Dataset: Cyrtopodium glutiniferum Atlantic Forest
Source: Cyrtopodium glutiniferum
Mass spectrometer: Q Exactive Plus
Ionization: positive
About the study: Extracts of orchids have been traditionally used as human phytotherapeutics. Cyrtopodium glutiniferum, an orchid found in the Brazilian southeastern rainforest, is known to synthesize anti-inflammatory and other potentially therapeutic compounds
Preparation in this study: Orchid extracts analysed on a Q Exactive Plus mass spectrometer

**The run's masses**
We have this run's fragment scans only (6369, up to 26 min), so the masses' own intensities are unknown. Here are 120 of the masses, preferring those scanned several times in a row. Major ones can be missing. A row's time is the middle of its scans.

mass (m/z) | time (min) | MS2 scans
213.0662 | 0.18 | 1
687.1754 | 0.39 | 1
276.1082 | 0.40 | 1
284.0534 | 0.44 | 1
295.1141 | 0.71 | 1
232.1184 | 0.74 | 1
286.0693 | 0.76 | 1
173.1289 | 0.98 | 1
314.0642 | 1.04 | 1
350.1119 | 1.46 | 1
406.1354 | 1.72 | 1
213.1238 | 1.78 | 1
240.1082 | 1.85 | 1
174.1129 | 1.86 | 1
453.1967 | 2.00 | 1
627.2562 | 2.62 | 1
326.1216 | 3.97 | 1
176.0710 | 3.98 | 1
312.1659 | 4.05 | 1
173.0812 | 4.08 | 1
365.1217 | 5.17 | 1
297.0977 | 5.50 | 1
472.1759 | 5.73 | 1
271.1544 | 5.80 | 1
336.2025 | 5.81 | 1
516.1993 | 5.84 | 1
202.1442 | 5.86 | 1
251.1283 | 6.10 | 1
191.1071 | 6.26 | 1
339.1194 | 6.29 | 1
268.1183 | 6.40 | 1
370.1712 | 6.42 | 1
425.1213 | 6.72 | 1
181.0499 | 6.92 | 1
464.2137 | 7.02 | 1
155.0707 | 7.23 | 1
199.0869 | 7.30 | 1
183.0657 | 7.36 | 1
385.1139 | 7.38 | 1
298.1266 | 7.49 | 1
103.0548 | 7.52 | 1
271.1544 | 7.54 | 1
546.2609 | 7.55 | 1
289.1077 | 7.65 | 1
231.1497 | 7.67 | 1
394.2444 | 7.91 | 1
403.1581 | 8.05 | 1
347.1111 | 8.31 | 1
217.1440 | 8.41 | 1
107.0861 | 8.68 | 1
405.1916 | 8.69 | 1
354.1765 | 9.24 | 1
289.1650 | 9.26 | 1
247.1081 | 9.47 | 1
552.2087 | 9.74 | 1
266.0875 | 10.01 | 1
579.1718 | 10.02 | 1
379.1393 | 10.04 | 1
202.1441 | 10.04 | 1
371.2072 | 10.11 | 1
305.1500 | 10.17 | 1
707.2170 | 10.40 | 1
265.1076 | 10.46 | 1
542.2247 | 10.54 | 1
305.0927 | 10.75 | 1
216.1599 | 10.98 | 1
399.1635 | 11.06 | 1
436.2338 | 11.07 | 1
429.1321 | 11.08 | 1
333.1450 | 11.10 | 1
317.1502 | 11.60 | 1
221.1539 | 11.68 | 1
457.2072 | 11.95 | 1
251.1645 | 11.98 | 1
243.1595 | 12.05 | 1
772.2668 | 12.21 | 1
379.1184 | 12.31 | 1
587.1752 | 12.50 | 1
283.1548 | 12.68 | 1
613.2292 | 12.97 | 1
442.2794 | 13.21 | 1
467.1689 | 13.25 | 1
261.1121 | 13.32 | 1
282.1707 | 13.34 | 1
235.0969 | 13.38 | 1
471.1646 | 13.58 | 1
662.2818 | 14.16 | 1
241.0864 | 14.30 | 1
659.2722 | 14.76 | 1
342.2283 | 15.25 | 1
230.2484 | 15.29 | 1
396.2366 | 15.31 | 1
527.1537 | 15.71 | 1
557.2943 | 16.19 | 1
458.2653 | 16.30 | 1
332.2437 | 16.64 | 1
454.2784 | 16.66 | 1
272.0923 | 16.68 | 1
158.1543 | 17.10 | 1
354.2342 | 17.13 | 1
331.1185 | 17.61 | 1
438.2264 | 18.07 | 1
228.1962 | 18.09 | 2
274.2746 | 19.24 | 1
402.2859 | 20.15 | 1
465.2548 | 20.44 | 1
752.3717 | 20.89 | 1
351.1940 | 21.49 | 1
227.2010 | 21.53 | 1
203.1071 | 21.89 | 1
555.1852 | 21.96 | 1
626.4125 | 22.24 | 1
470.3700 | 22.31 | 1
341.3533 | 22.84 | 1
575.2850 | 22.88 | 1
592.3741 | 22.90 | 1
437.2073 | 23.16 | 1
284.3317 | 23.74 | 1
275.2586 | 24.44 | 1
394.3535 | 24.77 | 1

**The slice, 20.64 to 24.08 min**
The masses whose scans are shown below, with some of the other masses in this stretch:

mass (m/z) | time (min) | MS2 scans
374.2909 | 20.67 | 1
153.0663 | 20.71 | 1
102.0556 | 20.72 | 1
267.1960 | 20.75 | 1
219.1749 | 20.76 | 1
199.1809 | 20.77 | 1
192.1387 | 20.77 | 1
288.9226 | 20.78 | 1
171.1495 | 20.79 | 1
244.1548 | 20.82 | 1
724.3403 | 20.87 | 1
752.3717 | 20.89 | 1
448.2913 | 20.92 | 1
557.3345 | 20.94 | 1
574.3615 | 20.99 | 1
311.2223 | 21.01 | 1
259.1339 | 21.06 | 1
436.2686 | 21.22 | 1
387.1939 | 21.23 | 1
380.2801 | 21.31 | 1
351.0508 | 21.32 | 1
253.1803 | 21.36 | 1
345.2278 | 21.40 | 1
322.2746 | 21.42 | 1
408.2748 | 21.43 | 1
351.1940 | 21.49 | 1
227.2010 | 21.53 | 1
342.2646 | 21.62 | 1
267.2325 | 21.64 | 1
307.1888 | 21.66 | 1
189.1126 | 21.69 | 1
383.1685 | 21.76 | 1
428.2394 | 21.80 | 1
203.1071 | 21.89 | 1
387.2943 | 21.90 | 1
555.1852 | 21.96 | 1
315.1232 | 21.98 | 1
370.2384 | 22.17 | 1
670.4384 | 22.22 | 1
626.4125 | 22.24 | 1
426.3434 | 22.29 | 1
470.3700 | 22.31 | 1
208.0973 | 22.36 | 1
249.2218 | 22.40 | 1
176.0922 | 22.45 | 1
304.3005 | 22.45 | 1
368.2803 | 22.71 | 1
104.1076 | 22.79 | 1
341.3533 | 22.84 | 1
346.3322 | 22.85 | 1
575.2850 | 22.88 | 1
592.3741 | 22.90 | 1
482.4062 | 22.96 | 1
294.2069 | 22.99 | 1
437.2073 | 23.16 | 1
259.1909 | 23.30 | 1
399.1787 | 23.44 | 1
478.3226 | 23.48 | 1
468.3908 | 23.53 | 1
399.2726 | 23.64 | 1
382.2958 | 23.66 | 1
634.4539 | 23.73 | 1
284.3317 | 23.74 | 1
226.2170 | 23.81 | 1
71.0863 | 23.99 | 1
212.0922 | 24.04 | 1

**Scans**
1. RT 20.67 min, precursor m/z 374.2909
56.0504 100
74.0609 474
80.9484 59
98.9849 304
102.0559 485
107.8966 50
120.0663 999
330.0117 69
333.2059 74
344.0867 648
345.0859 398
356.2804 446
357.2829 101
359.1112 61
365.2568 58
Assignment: C20H40NO5+; most likely C20H39NO5 as [M+H]+. No structure assigned. Likely class: Carboxylic acids and derivatives.

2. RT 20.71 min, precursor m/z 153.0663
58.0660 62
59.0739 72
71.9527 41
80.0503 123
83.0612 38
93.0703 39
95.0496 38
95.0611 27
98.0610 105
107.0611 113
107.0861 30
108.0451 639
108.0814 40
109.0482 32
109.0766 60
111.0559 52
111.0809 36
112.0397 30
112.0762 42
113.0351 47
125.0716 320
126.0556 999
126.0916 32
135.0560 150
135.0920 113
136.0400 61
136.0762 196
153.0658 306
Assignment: C7H9N2O2+; most likely C7H8N2O2 as [M+H]+. No structure assigned.

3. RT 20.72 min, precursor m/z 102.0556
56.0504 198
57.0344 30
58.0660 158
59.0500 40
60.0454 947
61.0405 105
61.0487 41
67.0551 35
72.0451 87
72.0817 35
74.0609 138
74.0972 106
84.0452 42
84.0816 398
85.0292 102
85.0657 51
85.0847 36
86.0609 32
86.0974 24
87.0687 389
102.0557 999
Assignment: The ion is C4H8NO2+.

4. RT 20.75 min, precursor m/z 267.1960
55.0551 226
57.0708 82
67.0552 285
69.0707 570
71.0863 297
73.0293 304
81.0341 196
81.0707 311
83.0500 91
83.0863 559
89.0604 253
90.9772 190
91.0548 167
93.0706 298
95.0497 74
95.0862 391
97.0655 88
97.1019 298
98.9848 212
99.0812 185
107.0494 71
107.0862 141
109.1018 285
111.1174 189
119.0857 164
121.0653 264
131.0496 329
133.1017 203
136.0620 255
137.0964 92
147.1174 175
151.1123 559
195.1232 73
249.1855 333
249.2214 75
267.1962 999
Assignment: The ion is C16H27O3+.

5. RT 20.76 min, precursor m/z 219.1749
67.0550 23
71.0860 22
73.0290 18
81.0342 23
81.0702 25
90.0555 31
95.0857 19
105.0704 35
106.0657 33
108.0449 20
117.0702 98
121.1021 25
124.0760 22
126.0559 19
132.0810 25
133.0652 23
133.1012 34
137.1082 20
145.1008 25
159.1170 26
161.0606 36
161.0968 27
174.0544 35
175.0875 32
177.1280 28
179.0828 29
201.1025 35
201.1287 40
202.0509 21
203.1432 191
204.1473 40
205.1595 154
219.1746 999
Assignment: The ion is C15H23O+.
Candidates for C15H24O2 [M+H-H2O]+, with the chance of each:
0.07 3,5-Di-tert-butyl-4-hydroxybenzyl alcohol, CC(C)(C)c1cc(CO)cc(C(C)(C)C)c1O
0.04 2,6-di-tert-butyl-4-methoxyphenol, COc1cc(C(C)(C)C)c(O)c(C(C)(C)C)c1
0.89 something else

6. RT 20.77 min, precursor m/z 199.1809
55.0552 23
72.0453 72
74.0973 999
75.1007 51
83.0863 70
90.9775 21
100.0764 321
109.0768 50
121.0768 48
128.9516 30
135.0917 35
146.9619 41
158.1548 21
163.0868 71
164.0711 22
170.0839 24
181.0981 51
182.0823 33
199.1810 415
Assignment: C11H23N2O+; most likely C11H22N2O as [M+H]+. No structure assigned. Likely class: Organic carbonic acids and derivatives.
Candidates for C11H22N2O [M+H]+, with the chance of each:
0.17 3-cyclohexyl-1,1-diethylurea, CCN(CC)C(=O)NC1CCCCC1
0.05 3-(cyclopentylmethyl)-1,1-diethylurea, CCN(CC)C(=O)NCC1CCCC1
0.78 something else

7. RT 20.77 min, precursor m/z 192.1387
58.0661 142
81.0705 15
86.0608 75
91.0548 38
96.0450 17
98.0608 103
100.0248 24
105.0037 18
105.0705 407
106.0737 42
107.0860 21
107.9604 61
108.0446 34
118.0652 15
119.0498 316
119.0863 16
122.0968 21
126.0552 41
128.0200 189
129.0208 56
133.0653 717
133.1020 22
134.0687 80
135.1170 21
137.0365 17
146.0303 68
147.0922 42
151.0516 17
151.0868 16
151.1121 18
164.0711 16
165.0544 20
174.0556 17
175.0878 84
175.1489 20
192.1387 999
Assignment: The ion is C12H18NO+.

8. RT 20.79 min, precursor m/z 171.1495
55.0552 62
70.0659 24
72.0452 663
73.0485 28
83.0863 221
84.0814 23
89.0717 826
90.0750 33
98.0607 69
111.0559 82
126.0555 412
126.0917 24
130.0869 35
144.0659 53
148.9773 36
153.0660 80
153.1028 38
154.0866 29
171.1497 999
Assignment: C9H19N2O+; most likely C9H18N2O as [M+H]+. No structure assigned.
Candidates for C9H18N2O [M+H]+, with the chance of each:
0.20 3-Cyclohexyl-1,1-dimethylurea, CN(C)C(=O)NC1CCCCC1
0.80 something else

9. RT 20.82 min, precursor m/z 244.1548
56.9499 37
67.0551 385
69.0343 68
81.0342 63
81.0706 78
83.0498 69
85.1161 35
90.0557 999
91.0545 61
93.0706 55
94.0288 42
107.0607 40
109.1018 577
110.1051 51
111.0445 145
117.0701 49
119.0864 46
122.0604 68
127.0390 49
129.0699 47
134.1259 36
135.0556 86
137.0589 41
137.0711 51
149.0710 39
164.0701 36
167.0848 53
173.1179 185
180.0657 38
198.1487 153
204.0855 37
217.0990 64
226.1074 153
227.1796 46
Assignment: The ion is C12H22NO4+.

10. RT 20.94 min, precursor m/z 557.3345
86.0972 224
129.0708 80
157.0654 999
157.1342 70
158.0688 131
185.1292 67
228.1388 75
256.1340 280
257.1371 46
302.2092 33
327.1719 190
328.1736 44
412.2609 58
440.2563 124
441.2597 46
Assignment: C30H45N4O6+; most likely C30H44N4O6 as [M+H]+. No structure assigned.

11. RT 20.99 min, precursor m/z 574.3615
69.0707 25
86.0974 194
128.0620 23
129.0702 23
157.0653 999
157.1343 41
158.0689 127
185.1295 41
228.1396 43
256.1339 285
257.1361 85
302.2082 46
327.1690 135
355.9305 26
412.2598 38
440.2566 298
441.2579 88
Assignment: Appears at about the same time as scan 10, and together they fit one molecule, C30H44N4O6, as [M+H]+ there and [M+NH4]+ here. Tentatively Turnagainolide B, CCC(C)C1NC(=O)C(C)NC(=O)C(C(C)C)NC(=O)CC(C=Cc2ccccc2)OC(=O)C(C(C)C)NC1=O or a related isomer (C30H44N4O6, [M+NH4]+).

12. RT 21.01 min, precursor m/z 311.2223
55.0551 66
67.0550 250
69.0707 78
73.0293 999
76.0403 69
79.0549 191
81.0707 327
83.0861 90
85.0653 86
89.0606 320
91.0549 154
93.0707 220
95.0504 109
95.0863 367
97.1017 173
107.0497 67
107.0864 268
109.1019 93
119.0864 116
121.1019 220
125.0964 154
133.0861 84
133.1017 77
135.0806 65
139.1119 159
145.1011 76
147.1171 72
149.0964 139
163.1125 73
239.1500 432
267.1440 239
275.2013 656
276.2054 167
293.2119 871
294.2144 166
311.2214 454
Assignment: The ion is C18H31O4+.

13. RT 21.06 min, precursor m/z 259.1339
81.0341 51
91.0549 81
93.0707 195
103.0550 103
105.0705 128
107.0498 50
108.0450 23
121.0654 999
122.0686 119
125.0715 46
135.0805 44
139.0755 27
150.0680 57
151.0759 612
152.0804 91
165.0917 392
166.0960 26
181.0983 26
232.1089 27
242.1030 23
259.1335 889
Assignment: C16H19O3+; most likely C16H18O3 as [M+H]+. No structure assigned.

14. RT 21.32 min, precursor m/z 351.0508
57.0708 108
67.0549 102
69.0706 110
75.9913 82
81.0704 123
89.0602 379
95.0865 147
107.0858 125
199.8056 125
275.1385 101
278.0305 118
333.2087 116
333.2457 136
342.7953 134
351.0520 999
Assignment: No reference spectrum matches. No formula scored well. Small ions: 107.0858 C8H11+, 95.0865 C7H11+, 89.0602 C4H9O2+, 81.0704 C6H9+, 69.0706 C5H9+.

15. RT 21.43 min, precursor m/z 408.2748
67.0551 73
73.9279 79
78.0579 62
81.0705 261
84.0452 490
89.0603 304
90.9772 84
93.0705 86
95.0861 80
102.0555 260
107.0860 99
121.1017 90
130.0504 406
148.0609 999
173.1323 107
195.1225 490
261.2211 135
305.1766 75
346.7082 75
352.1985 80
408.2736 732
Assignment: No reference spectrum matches. No formula scored well. Small ions: 148.0609 C5H10NO4+, 130.0504 C5H8NO3+, 89.0603 C4H9O2+, 84.0452 C4H6NO+, 81.0705 C6H9+.

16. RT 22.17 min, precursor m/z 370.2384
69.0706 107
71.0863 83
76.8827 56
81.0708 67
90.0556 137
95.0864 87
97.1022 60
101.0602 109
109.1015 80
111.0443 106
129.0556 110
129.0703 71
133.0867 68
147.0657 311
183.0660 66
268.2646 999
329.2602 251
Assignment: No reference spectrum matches. No formula scored well. Small ions: 147.0657 C6H11O4+, 129.0556 C6H9O3+, 101.0602 C5H9O2+, 90.0556 C3H8NO2+, 69.0706 C5H9+.

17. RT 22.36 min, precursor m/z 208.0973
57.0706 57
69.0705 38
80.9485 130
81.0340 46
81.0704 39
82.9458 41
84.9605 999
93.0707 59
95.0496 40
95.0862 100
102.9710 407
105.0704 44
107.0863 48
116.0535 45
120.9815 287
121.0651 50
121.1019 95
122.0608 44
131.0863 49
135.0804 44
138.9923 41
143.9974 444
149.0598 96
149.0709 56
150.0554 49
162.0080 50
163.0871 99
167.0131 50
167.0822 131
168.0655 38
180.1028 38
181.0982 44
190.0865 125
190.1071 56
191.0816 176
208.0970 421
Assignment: Tentative composition C11H14NO3+. Possibly formed in the source. Much of the strong signal is not assigned to this ion.

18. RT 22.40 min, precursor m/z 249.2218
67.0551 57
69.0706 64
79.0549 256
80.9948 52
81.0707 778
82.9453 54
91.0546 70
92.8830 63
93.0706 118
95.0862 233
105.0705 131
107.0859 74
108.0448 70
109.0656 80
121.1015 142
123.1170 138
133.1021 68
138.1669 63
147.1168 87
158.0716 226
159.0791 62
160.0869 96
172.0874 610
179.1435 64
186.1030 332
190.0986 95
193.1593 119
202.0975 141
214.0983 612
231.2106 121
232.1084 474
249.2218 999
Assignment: The ion is C17H29O+.

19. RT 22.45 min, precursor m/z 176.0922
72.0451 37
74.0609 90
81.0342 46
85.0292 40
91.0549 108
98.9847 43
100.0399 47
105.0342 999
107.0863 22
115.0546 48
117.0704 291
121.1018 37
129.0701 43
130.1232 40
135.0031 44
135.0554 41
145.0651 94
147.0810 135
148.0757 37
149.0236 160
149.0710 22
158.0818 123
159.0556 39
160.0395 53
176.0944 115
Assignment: C7H14NO4+; most likely C7H13NO4 as [M+H]+. No structure assigned.

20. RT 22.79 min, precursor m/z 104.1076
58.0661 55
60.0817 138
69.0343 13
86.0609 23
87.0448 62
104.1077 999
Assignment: Tentatively Choline, C[N+](C)(C)CCO or a related isomer (C5H14NO, [M]+).
Candidates for C5H14NO [M]+, with the chance of each:
0.45 Choline, C[N+](C)(C)CCO
0.55 something else

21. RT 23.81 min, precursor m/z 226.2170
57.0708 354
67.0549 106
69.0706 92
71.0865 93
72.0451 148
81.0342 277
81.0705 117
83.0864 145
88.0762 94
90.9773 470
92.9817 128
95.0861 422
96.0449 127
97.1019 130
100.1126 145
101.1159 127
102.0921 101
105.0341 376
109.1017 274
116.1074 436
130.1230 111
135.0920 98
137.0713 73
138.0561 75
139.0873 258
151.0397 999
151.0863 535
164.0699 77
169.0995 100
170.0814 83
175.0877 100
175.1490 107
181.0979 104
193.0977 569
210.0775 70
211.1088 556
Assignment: Tentative composition C14H28NO+. This spectrum alone may not be enough to confirm it. Much of the strong signal is not assigned to this ion.

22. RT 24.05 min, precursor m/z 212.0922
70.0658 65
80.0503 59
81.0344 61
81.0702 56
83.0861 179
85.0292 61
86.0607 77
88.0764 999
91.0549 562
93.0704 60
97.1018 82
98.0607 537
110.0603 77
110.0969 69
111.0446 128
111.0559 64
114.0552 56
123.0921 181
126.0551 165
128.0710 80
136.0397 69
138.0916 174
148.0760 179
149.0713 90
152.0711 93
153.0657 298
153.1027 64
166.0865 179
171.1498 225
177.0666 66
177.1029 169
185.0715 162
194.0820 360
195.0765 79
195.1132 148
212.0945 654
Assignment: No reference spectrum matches. Ranked ion formulas (unconfirmed): C10H14NO4+, score 0.94. Top candidate: [M+H]+ of C10H13NO4. Losses from the precursor: H2O to 194.0820, CH2O2 to 166.0865, CH2O2 + H2O to 148.0760, C2H2O3 to 138.0916. Small ions: 148.0760 C9H10NO+, 98.0607 C5H8NO+, 91.0549 C7H7+, 88.0764 C4H10NO+, 83.0861 C6H11+.

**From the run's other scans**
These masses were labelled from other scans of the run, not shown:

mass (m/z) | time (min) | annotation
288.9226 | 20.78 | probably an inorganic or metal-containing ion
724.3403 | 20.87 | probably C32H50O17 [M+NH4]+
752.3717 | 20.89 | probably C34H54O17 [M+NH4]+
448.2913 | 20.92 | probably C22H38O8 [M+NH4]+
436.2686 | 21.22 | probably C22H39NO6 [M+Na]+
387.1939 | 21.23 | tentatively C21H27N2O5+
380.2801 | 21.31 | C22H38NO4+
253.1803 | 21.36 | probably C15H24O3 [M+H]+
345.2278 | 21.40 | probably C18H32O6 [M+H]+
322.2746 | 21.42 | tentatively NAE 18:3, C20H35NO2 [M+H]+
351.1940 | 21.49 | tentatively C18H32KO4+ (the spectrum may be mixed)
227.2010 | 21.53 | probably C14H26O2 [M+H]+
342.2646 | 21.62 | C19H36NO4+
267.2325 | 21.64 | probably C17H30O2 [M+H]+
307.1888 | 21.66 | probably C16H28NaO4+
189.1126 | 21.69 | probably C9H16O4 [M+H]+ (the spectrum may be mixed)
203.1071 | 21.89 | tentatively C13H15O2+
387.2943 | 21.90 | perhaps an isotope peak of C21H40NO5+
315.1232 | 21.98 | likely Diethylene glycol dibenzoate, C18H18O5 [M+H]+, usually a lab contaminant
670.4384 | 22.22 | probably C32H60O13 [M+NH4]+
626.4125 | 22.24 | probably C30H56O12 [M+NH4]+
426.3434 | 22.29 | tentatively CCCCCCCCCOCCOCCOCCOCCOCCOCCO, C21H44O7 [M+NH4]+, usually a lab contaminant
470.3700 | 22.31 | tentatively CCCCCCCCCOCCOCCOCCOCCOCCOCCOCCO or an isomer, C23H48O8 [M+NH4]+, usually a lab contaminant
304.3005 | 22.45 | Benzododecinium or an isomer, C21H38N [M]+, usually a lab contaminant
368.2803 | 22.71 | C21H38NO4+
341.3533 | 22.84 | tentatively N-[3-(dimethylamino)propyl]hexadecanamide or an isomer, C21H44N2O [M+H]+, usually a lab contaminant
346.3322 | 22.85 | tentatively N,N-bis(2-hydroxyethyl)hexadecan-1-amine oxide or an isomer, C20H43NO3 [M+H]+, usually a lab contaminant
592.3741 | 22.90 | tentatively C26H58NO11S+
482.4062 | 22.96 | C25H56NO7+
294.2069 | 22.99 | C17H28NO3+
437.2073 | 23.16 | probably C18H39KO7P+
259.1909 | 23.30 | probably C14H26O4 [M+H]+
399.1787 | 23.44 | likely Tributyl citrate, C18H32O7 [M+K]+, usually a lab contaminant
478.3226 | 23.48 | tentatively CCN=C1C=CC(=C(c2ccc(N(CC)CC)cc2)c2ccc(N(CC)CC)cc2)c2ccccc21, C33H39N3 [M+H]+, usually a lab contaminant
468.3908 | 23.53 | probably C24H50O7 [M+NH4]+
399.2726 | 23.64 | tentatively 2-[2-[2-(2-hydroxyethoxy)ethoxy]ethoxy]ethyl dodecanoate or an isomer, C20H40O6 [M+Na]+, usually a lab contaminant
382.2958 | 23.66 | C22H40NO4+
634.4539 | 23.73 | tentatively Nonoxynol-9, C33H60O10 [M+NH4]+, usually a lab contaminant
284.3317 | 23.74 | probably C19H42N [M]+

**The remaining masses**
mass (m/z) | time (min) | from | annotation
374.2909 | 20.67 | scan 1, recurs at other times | probably C20H39NO5 [M+H]+ (perhaps background, or a peak's tail)
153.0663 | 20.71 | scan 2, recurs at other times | probably C7H8N2O2 [M+H]+ (perhaps background, or a peak's tail)
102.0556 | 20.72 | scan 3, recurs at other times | C4H8NO2+ (perhaps background, or a peak's tail)
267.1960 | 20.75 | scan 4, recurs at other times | C16H27O3+ (perhaps background, or a peak's tail)
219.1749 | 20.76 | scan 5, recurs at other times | C15H23O+ (perhaps background, or a peak's tail)
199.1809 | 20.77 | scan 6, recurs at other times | probably C11H22N2O [M+H]+ (perhaps background, or a peak's tail)
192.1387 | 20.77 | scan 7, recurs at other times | C12H18NO+ (perhaps background, or a peak's tail)
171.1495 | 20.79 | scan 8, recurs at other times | probably C9H18N2O [M+H]+ (perhaps background, or a peak's tail)
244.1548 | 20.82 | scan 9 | C12H22NO4+
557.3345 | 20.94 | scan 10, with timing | probably [M+H]+ of the molecule that gives 574.3615 (tentatively Turnagainolide B or an isomer)
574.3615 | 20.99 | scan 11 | tentatively Turnagainolide B or an isomer, C30H44N4O6 [M+NH4]+
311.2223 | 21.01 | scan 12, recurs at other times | C18H31O4+ (perhaps background, or a peak's tail)
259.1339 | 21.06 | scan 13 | probably C16H18O3 [M+H]+
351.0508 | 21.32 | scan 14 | unknown
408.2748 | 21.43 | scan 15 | unknown
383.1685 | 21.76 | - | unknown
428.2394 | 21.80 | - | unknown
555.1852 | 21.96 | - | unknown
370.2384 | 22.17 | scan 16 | unknown
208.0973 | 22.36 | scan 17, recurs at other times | tentatively C11H14NO3+ (the spectrum may be mixed) (perhaps background, or a peak's tail)
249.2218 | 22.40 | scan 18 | probably C17H29O+
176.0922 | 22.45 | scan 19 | probably C7H13NO4 [M+H]+
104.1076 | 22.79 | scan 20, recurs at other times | tentatively Choline or an isomer, C5H14NO [M]+ (perhaps background, or a peak's tail)
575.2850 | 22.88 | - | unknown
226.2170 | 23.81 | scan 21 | tentatively C14H28NO+ (the spectrum may be mixed)
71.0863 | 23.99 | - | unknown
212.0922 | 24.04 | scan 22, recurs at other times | unknown (perhaps background, or a peak's tail)

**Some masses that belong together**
- At 20.99 min, 2 masses probably come from one molecule, tentatively Turnagainolide B or an isomer (C30H44N4O6): 574.3615 [M+NH4]+ and 557.3345 [M+H]+.